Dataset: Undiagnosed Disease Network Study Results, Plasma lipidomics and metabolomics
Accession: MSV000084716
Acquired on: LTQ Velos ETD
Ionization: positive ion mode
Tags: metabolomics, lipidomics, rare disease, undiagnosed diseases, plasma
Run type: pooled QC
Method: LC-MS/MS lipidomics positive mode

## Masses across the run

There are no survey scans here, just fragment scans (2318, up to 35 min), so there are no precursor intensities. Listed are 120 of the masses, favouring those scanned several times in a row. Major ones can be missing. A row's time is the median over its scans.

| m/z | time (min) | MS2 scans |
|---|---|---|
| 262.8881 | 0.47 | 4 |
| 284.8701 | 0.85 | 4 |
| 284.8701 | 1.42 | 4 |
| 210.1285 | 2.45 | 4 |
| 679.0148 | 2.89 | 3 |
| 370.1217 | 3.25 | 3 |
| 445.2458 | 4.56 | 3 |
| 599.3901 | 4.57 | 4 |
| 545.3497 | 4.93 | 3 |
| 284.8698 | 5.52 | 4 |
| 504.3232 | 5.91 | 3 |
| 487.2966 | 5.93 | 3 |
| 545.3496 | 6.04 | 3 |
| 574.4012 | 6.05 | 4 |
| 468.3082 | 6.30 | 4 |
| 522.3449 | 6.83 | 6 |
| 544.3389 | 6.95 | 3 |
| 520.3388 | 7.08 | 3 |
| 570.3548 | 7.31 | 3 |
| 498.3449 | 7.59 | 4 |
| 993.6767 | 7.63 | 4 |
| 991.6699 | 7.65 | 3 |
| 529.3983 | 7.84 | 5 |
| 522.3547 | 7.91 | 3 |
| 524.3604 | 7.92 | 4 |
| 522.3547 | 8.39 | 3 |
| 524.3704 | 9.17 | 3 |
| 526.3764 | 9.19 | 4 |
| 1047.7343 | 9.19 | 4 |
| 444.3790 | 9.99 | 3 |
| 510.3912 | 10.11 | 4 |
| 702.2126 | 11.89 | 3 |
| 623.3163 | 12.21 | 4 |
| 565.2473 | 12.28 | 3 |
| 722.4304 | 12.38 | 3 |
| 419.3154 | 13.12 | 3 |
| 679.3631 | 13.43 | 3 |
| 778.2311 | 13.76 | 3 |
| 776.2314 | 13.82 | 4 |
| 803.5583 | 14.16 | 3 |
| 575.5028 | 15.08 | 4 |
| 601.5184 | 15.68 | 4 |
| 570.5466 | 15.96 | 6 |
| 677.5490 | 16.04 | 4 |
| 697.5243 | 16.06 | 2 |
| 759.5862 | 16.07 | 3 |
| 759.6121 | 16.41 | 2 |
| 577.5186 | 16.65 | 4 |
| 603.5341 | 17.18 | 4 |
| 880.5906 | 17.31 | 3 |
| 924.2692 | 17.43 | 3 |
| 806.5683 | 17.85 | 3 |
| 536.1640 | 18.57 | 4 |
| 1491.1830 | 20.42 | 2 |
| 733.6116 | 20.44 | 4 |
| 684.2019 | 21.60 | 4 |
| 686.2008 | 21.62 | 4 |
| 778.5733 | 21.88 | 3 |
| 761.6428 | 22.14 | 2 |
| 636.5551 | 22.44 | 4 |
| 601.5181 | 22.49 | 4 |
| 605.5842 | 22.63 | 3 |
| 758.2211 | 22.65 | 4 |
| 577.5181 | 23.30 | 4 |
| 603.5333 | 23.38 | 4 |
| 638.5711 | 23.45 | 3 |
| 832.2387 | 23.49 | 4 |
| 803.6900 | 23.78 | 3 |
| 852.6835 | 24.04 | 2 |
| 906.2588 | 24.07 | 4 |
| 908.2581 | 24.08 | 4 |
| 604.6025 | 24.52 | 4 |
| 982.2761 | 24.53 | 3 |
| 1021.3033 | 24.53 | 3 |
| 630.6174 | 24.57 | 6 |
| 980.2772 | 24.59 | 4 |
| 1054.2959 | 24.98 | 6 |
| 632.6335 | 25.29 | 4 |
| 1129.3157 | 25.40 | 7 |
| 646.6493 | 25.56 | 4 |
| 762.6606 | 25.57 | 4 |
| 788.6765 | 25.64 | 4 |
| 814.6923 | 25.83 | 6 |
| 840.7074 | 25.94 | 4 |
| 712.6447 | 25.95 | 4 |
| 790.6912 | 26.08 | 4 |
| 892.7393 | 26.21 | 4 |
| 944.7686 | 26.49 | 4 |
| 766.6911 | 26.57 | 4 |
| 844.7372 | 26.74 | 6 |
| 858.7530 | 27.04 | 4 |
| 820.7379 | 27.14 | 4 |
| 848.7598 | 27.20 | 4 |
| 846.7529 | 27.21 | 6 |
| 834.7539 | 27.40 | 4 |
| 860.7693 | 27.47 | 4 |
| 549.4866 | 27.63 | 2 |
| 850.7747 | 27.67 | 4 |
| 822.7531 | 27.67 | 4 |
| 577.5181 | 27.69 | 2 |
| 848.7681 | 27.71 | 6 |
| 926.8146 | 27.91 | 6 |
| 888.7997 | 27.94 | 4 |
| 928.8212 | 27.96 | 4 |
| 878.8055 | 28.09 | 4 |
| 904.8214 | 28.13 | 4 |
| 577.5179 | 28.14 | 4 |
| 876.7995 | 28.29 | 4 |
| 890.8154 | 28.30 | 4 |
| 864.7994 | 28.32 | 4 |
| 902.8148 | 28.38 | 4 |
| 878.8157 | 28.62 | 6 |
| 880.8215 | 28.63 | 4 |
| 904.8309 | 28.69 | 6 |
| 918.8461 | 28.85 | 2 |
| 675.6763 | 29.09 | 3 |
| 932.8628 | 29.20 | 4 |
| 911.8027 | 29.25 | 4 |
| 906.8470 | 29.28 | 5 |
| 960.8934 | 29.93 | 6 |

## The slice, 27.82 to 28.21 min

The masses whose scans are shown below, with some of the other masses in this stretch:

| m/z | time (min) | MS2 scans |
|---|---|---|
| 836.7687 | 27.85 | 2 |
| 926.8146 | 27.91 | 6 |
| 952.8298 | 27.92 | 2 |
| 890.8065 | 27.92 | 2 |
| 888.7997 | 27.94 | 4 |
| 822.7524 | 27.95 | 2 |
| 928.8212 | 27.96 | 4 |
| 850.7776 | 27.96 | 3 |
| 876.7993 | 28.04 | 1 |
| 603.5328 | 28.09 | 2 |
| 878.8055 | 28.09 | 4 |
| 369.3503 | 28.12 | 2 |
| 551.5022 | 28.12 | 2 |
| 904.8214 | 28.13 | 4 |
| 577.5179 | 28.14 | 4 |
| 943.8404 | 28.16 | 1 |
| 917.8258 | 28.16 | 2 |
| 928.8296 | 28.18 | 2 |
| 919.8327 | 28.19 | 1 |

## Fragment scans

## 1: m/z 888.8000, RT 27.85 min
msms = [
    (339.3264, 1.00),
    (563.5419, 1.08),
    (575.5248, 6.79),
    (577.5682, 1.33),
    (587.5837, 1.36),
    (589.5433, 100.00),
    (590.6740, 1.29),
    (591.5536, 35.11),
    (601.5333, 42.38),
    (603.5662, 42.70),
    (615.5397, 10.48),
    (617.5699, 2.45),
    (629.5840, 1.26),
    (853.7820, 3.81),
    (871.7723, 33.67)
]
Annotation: The ion is C56H106NO6+. This scan alone may not settle the call.
Fragment ions: 575.5248 C34H71O6+; 589.5433 C38H71NO3+•; 871.7723 C56H103O6+ (NH3 lost)

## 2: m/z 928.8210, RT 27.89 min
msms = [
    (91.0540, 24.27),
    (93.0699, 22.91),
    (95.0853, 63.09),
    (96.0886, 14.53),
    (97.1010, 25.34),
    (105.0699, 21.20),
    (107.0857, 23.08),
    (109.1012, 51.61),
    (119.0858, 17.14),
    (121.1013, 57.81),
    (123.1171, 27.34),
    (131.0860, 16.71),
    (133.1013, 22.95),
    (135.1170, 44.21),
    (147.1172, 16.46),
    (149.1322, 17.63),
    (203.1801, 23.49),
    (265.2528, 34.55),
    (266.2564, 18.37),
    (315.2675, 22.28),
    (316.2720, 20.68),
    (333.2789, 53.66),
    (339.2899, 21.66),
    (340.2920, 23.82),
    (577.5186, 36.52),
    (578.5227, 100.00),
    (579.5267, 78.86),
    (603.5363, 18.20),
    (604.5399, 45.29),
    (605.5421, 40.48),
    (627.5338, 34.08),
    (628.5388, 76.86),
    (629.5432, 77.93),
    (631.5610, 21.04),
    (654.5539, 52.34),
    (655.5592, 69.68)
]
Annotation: The ion is C59H108NO6+. Likely class: Glycerolipids. What was isolated is the M+2 isotope of that ion.

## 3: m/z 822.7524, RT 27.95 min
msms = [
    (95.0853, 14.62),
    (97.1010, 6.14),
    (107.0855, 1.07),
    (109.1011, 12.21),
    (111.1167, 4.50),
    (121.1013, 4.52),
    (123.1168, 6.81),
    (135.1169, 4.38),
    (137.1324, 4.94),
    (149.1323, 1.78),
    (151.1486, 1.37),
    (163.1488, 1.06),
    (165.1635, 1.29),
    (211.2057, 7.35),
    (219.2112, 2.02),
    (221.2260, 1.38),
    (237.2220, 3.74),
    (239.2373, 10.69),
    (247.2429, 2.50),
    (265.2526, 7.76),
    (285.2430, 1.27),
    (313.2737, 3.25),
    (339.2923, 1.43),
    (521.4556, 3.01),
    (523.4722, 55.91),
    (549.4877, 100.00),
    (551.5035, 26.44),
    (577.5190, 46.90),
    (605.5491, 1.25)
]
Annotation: Level 3: TG 48:1 | C51H96O6 | [M+NH4]+.
Fragment ions: 95.0853 C7H11+; 97.1010 C7H13+; 109.1011 C8H13+; 111.1167 C8H15+; 121.1013 C9H13+; 123.1168 C9H15+; 135.1169 C10H15+; 137.1324 C10H17+; 211.2057 C14H27O+; 239.2373 C16H31O+; 265.2526 C18H33O+; 523.4722 C33H63O4+; 549.4877 C35H65O4+; 551.5035 C35H67O4+; 577.5190 C37H69O4+

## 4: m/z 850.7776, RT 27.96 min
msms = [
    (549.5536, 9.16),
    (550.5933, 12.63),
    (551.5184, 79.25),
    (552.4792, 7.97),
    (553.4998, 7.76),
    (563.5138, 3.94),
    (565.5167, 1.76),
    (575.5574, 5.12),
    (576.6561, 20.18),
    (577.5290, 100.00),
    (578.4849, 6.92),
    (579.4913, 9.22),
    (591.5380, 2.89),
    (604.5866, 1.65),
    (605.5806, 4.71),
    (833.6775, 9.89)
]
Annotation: Best ion formula, uncertain: C53H102NO6+. What was isolated is the M+2 isotope of that ion.

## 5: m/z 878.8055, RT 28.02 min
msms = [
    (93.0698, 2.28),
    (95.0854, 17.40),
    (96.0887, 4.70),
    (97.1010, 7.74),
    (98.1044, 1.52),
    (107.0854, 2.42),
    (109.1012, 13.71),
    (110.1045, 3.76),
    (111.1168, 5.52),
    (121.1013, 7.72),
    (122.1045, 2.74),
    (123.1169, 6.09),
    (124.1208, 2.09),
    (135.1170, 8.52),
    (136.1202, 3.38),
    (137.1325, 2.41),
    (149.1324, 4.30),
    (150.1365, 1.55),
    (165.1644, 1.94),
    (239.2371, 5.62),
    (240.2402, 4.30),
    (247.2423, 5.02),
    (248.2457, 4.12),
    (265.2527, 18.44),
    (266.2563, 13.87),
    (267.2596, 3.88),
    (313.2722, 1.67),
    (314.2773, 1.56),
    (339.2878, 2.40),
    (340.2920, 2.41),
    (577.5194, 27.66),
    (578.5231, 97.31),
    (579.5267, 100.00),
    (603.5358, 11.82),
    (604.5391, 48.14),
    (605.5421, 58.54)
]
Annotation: Best ion formula, uncertain: C55H106NO6+. What was isolated is the M+2 isotope of that ion.

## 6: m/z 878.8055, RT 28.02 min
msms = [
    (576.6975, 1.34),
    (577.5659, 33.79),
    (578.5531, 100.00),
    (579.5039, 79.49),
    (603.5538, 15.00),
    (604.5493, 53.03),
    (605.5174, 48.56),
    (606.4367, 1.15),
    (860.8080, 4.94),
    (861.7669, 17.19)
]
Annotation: The ion is C55H106NO6+. What was isolated is the M+2 isotope of that ion.

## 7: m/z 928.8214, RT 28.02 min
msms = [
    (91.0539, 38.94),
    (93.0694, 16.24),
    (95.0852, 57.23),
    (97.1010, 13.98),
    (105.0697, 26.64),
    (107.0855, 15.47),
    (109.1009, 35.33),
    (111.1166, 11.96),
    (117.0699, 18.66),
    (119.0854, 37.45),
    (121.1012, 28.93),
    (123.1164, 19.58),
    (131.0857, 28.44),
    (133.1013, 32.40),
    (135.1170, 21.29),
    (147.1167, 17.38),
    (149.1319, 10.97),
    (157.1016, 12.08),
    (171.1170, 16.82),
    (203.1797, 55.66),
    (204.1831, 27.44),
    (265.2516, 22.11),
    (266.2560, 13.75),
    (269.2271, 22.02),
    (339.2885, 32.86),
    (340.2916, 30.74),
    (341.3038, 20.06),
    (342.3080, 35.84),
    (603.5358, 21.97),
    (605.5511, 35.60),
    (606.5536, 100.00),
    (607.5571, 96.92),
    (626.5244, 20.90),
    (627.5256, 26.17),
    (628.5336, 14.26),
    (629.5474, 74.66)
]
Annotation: Best ion formula, uncertain: C59H108NO6+. What was isolated is the M+2 isotope of that ion.

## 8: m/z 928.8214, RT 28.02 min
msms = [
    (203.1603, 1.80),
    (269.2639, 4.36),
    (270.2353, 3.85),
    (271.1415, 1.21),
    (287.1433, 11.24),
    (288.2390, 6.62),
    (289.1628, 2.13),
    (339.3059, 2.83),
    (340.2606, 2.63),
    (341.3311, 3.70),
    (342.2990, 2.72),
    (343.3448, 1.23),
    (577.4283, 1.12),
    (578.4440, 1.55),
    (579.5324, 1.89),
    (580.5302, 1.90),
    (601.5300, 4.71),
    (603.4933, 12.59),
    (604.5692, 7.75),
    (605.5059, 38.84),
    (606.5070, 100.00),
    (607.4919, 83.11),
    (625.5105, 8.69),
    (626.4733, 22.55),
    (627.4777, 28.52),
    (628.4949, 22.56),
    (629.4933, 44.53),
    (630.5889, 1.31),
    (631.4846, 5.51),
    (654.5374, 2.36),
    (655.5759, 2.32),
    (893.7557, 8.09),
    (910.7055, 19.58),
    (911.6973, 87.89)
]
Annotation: The ion is C59H108NO6+. What was isolated is the M+2 isotope of that ion.

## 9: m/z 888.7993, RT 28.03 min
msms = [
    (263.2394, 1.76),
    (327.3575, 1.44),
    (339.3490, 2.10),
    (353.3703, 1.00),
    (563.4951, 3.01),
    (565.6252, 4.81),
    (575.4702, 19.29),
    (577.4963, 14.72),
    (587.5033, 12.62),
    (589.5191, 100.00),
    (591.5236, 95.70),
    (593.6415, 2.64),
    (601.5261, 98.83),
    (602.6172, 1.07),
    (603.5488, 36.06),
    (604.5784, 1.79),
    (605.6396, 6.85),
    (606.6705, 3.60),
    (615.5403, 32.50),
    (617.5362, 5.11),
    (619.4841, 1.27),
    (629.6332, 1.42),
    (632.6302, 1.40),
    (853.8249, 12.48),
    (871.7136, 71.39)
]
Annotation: Best ion formula, uncertain: C56H106NO6+. This scan alone may not settle the call.
Fragment ions: 587.5033 C38H67O4+; 589.5191 C38H69O4+; 591.5236 C37H69NO4+•

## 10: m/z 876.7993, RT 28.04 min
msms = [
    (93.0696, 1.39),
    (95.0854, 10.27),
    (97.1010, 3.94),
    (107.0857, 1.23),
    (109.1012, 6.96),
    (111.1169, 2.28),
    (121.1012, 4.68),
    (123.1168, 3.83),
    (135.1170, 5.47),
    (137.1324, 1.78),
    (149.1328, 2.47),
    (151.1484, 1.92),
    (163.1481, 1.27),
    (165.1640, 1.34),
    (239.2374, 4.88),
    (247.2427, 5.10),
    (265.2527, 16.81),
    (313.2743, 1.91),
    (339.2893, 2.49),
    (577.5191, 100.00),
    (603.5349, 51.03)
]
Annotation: triacylglycerol; TG 52:2; C55H102O6; [M+NH4]+.
Fragment ions: 95.0854 C7H11+; 109.1012 C8H13+; 121.1012 C9H13+; 135.1170 C10H15+; 239.2374 C16H31O+; 247.2427 C18H31+; 265.2527 C18H33O+; 577.5191 C37H69O4+; 603.5349 C39H71O4+

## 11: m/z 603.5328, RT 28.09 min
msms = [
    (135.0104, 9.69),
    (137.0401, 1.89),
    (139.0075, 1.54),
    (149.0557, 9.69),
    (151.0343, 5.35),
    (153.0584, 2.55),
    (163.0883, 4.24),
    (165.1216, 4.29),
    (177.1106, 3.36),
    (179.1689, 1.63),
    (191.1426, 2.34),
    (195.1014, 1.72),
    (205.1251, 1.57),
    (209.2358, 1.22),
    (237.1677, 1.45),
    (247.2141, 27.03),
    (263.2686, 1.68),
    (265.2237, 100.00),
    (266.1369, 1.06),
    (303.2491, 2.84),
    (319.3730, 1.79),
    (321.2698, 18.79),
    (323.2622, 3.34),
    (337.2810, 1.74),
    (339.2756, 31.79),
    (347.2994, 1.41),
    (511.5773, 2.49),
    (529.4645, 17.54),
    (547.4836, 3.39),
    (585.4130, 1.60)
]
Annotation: The ion is C39H71O4+. This scan alone may not settle the call. Much of the strong signal is not assigned to this ion.

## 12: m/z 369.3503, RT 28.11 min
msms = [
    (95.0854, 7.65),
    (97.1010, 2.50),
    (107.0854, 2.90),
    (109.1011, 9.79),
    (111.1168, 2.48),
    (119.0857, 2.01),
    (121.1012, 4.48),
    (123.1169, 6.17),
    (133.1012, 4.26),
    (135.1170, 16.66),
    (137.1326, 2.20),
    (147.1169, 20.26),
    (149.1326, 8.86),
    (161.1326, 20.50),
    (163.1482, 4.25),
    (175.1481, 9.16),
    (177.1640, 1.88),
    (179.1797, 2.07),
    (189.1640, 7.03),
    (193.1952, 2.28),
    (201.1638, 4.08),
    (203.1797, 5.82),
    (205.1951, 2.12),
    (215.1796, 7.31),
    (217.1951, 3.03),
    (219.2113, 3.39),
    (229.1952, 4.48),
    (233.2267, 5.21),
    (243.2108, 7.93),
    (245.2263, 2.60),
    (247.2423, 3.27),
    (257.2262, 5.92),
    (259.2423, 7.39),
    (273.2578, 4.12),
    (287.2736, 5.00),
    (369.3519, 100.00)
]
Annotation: The ion is C27H45+.
Fragment ions: 95.0854 C7H11+; 97.1010 C7H13+; 107.0854 C8H11+; 109.1011 C8H13+; 111.1168 C8H15+; 119.0857 C9H11+; 121.1012 C9H13+; 123.1169 C9H15+; 133.1012 C10H13+; 135.1170 C10H15+; 137.1326 C10H17+; 147.1169 C11H15+; 149.1326 C11H17+; 161.1326 C12H17+; 163.1482 C12H19+; 175.1481 C13H19+; 177.1640 C13H21+; 179.1797 C13H23+; 189.1640 C14H21+; 193.1952 C14H25+; 201.1638 C15H21+; 203.1797 C15H23+; 205.1951 C15H25+; 215.1796 C16H23+; 217.1951 C16H25+; 219.2113 C16H27+; 229.1952 C17H25+; 233.2267 C17H29+; 243.2108 C18H27+; 245.2263 C18H29+; 247.2423 C18H31+; 257.2262 C19H29+; 259.2423 C19H31+; 273.2578 C20H33+ (C7H12 lost); 287.2736 C21H35+ (C6H10 lost); 369.3519 C27H45+ precursor

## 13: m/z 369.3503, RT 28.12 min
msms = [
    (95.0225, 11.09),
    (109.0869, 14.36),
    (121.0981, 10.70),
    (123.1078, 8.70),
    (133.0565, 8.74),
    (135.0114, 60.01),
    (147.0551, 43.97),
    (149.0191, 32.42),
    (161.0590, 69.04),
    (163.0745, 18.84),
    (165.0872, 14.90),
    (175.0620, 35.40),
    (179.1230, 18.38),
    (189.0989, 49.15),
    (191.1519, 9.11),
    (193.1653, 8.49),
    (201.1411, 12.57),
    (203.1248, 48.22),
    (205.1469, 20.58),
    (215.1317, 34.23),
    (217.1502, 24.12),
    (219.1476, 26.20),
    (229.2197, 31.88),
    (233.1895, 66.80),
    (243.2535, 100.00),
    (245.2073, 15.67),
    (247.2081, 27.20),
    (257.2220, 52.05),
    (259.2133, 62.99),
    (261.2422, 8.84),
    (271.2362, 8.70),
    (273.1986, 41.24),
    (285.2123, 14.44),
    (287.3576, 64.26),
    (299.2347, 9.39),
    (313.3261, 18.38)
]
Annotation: The ion is C27H45+. This scan alone may not settle the call. Much of the strong signal is not assigned to this ion.

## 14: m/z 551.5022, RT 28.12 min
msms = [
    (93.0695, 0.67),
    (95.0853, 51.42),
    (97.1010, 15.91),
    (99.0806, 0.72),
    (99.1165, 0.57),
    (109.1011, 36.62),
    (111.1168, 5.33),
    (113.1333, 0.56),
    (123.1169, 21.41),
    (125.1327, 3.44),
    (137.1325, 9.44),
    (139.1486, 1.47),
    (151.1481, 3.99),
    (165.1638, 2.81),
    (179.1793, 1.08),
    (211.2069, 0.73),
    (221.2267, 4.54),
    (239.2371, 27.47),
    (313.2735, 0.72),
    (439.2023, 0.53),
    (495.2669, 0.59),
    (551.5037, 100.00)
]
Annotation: The ion is C35H67O4+.
Fragment ions: 95.0853 C7H11+; 97.1010 C7H13+; 109.1011 C8H13+; 111.1168 C8H15+; 123.1169 C9H15+; 125.1327 C9H17+; 137.1325 C10H17+; 151.1481 C11H19+; 165.1638 C12H21+; 221.2267 C16H29+; 239.2371 C16H31O+; 551.5037 C35H67O4+ precursor

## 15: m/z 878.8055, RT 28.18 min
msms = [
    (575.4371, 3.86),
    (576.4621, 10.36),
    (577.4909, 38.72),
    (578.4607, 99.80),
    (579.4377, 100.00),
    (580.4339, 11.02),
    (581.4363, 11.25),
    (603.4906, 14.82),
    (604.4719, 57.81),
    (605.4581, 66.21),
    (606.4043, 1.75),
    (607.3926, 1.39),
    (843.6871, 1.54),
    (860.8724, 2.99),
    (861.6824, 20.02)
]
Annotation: Best ion formula, uncertain: C55H106NO6+. What was isolated is the M+2 isotope of that ion.

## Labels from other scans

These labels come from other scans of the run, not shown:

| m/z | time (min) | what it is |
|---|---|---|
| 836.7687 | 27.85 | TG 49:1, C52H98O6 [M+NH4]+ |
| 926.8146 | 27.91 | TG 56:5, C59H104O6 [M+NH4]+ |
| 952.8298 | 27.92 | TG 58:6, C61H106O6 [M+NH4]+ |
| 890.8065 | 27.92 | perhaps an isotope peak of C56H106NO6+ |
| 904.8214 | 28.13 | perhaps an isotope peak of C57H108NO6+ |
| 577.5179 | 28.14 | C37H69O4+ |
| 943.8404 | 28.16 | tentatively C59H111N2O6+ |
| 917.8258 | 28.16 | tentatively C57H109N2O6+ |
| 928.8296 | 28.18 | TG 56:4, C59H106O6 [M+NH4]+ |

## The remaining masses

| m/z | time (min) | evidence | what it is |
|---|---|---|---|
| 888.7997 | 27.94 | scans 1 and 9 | probably C56H106NO6+ |
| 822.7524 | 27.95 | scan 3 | TG 48:1, C51H96O6 [M+NH4]+ |
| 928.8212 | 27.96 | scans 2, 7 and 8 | perhaps an isotope peak of C59H108NO6+ |
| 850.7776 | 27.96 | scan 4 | perhaps an isotope peak of C53H102NO6+ |
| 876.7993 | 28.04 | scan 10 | TG 52:2, C55H102O6 [M+NH4]+ |
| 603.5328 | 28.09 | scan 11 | probably C39H71O4+ (the spectrum may be mixed) |
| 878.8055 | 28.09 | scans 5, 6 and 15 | perhaps an isotope peak of C55H106NO6+ |
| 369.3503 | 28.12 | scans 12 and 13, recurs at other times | C27H45+ (perhaps background, or a peak's tail) |
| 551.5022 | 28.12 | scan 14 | C35H67O4+ |
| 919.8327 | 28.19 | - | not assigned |